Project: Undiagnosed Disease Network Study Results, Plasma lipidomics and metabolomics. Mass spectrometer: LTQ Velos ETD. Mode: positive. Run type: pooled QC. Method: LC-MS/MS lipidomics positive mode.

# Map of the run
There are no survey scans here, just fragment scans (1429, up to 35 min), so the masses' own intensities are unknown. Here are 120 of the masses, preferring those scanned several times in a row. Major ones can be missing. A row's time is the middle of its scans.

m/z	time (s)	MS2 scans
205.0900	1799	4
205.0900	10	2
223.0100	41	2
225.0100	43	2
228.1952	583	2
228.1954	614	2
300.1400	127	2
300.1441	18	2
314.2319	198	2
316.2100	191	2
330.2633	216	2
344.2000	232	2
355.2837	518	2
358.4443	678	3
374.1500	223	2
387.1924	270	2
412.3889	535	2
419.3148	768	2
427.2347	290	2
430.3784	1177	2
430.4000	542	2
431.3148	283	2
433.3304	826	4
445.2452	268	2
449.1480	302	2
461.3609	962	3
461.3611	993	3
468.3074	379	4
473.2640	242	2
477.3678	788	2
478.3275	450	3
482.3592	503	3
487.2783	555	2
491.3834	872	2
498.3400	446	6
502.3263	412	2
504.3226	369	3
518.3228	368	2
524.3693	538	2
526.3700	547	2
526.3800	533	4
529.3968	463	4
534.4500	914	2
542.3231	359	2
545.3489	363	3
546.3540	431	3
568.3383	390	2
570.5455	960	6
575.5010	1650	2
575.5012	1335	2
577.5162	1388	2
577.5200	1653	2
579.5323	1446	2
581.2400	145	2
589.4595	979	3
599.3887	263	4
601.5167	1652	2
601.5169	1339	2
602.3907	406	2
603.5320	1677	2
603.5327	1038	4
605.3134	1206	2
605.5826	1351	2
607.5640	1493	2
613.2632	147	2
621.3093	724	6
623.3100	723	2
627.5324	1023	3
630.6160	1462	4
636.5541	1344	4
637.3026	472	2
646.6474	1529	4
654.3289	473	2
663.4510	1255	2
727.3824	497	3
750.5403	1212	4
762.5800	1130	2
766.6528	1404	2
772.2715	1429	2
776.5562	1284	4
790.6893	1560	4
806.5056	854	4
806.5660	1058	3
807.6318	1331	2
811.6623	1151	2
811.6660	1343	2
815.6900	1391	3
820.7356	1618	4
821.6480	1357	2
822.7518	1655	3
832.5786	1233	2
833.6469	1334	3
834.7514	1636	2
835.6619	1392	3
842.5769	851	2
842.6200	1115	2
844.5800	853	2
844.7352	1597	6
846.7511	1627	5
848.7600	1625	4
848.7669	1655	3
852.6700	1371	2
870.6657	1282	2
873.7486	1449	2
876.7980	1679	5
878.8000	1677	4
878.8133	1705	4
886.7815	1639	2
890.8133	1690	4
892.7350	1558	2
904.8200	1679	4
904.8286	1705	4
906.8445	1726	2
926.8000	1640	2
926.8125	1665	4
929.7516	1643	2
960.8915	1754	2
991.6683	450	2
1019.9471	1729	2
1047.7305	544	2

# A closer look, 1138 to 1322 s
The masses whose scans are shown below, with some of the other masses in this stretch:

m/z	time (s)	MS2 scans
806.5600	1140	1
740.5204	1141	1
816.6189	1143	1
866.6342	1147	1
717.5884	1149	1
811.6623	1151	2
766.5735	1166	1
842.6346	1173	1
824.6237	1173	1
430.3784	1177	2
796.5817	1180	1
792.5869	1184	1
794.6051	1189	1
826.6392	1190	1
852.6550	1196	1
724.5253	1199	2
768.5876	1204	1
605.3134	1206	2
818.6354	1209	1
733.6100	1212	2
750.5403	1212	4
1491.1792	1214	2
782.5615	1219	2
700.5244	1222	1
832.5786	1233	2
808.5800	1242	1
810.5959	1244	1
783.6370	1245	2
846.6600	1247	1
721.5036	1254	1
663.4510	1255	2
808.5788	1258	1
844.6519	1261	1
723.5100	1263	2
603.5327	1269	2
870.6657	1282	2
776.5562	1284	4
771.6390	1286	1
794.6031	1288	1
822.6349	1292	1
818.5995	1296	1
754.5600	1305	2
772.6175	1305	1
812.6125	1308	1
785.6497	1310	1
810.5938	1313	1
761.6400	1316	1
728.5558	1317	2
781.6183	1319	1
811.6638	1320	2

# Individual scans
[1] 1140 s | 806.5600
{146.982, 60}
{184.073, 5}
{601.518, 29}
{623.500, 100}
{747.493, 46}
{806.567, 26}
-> Ion formula probably C44H82NNaO8P+. Class: Glycerophospholipids. A better scan would help confirm this.
Annotated peaks: 806.567: precursor | 747.493: C41H73NaO8P+ (C3H9N lost) | 146.982: C2H5NaO4P+

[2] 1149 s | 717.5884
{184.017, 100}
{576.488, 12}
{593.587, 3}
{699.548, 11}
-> Ion formula probably C40H82N2O6P+.

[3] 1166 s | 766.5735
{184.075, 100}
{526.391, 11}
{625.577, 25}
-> Ion formula probably C44H81NO7P+. A better scan would help confirm this.
Annotated peaks: 184.075: C12H10NO+

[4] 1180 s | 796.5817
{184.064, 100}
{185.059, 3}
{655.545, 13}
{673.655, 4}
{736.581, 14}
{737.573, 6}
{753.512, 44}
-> Ion formula probably C45H83NO8P+. A better scan would help confirm this.

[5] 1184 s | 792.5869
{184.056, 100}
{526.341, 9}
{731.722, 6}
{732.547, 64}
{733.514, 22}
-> Ion formula probably C46H83NO7P+.

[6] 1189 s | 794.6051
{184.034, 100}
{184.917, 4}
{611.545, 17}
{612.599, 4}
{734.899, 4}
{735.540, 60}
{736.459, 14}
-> Ion formula C46H85NO7P+; adduct and structure open. A better scan would help confirm this. Much of the strong signal is not assigned to this ion.

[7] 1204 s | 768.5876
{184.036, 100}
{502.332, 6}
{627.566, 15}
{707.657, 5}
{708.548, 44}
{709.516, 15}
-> Tentatively the lipid PC O-36:4 (C44H82NO7P, [M+H]+).
Annotated peaks: 709.516: C41H74O7P+ (C3H9N lost) | 708.548: C42H77O6P+• | 184.036: C4H11NO5P+

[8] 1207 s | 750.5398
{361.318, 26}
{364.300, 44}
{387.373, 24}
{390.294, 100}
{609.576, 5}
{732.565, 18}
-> Ion formula C43H77NO7P+; adduct and structure open. A better scan would help confirm this.

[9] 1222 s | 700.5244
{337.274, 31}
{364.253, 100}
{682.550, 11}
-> Ion formula C39H75NO7P+; adduct and structure open. Class: Glycerophospholipids.
Annotated peaks: 337.274: C21H37O3+

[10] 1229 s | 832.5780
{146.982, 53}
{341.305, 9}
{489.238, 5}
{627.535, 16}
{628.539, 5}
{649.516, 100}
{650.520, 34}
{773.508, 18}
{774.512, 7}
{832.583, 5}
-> Ion formula C46H84NNaO8P+; adduct and structure open. Class: Glycerophospholipids.
Annotated peaks: 832.583: precursor | 773.508: C43H75NaO8P+ (C3H9N lost) | 489.238: C25H39NaO6P+ | 341.305: C21H41O3+ | 146.982: C2H5NaO4P+

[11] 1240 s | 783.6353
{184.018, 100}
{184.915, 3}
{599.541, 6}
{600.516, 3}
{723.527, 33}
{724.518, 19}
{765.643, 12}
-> Probably SM 40:3;O2, C45H87N2O6P, as [M+H]+. A better scan would help confirm this.
Annotated peaks: 599.541: C40H71O3+

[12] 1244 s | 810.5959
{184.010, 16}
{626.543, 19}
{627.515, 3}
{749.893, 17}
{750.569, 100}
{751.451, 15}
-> Ion formula C46H85NO8P+; adduct and structure open. Much of the strong signal is not assigned to this ion.

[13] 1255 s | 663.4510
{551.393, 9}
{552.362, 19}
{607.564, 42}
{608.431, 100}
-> Ion formula C42H64O4P+; adduct and structure open. A better scan would help confirm this.

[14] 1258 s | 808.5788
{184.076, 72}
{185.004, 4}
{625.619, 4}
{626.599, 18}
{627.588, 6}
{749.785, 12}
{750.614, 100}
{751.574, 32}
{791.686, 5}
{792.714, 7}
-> Ion formula probably C44H84NNaO8P+. A better scan would help confirm this. Much of the strong signal is not assigned to this ion.

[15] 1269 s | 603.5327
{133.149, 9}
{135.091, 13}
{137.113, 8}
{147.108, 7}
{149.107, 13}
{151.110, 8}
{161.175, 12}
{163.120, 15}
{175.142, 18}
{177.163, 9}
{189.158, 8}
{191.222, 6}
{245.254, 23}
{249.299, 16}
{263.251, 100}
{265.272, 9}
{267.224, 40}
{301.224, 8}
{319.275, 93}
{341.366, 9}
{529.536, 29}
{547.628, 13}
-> Ion formula probably C39H71O4+. A better scan would help confirm this. Much of the strong signal is not assigned to this ion.

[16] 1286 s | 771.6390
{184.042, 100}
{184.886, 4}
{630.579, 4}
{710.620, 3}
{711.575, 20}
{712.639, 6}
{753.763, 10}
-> Ion formula probably C44H88N2O6P+. A better scan would help confirm this.

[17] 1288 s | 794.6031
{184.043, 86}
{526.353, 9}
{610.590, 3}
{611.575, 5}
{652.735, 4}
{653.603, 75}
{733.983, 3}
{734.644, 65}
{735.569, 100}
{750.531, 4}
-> Ion C46H85NO7P+, likely [M+H]+ of C46H84NO7P; structure open. Class: Glycerophospholipids. A better scan would help confirm this.
Annotated peaks: 735.569: C44H80O6P+ (C2H5NO lost) | 611.575: C42H75O2+

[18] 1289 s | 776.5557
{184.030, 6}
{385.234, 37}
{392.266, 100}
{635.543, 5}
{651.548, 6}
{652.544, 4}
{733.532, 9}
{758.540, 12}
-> Ion formula probably C45H79NO7P+. A better scan would help confirm this.

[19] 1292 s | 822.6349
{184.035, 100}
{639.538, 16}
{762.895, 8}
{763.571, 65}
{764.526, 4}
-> Ion formula probably C48H89NO7P+. A better scan would help confirm this.

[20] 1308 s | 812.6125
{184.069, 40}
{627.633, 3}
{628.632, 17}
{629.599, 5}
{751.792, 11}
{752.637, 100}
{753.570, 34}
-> Ion formula probably C46H87NO8P+. A better scan would help confirm this.

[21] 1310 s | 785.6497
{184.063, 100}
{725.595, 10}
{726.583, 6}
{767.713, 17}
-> Probably SM 40:2;O2, C45H89N2O6P, as [M+H]+.
Annotated peaks: 726.583: C42H81NO6P+ (C3H9N lost) | 725.595: C42H82N2O5P+ (C3H8O lost) | 184.063: C11H8N2O+•

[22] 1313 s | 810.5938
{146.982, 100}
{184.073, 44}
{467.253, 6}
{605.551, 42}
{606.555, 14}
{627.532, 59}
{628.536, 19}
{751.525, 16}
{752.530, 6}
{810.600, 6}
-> Ion formula probably C44H86NNaO8P+. A better scan would help confirm this.
Annotated peaks: 810.600: precursor | 751.525: C41H77NaO8P+ (C3H9N lost) | 467.253: C23H41NaO6P+ | 146.982: C2H5NaO4P+

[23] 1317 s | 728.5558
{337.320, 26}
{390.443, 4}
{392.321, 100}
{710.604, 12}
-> Probably PE 36:1, C41H80NO8P, as [M+H-H2O]+. A better scan would help confirm this.

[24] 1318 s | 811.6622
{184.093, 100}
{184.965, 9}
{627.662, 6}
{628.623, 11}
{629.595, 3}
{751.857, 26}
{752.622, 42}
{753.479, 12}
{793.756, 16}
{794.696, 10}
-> Ion formula probably C47H92N2O6P+. A better scan would help confirm this.

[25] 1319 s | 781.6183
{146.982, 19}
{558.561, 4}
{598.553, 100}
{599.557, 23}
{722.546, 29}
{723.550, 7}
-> Ion C43H87N2NaO6P+, likely [M+Na]+ of C43H87N2O6P; structure open. Class: Sphingolipids.
Annotated peaks: 722.546: C40H78NNaO6P+ (C3H9N lost) | 146.982: C2H5NaO4P+

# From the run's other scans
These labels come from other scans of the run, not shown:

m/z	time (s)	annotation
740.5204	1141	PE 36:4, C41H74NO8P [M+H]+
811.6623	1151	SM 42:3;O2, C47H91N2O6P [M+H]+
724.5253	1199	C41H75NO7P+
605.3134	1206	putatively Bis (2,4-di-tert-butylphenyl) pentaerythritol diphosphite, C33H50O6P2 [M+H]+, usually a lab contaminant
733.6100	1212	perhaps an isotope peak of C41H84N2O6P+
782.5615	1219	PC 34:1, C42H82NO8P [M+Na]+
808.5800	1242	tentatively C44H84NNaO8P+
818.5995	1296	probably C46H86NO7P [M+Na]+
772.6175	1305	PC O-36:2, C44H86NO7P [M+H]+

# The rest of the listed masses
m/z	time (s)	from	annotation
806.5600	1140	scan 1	tentatively C44H82NNaO8P+
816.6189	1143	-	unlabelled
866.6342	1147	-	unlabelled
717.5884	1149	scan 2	tentatively C40H82N2O6P+
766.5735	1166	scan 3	tentatively C44H81NO7P+
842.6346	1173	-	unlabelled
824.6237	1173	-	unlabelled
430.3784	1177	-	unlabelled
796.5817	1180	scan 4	tentatively C45H83NO8P+
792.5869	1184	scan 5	tentatively C46H83NO7P+
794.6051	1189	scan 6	probably C46H85NO7P+ (the spectrum may be mixed)
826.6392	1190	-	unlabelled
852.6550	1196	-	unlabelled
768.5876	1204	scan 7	tentatively PC O-36:4, C44H82NO7P [M+H]+
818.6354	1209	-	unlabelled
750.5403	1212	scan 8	probably C43H77NO7P+
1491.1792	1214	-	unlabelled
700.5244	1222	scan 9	C39H75NO7P+
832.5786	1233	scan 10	C46H84NNaO8P+
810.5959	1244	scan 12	probably C46H85NO8P+ (the spectrum may be mixed)
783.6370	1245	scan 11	likely SM 40:3;O2, C45H87N2O6P [M+H]+
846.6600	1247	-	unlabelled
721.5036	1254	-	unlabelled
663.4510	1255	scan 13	probably C42H64O4P+
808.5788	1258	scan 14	tentatively C44H84NNaO8P+ (the spectrum may be mixed)
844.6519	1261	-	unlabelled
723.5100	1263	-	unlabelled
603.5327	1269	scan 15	tentatively C39H71O4+ (the spectrum may be mixed)
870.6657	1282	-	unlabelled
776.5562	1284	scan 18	tentatively C45H79NO7P+
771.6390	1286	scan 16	tentatively C44H88N2O6P+
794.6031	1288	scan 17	probably C46H84NO7P [M+H]+
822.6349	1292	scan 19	tentatively C48H89NO7P+
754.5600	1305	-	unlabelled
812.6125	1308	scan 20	tentatively C46H87NO8P+
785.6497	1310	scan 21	likely SM 40:2;O2, C45H89N2O6P [M+H]+
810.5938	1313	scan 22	tentatively C44H86NNaO8P+
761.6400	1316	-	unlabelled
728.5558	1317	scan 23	likely PE 36:1, C41H80NO8P [M+H-H2O]+
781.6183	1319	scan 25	probably C43H87N2O6P [M+Na]+
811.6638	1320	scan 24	tentatively C47H92N2O6P+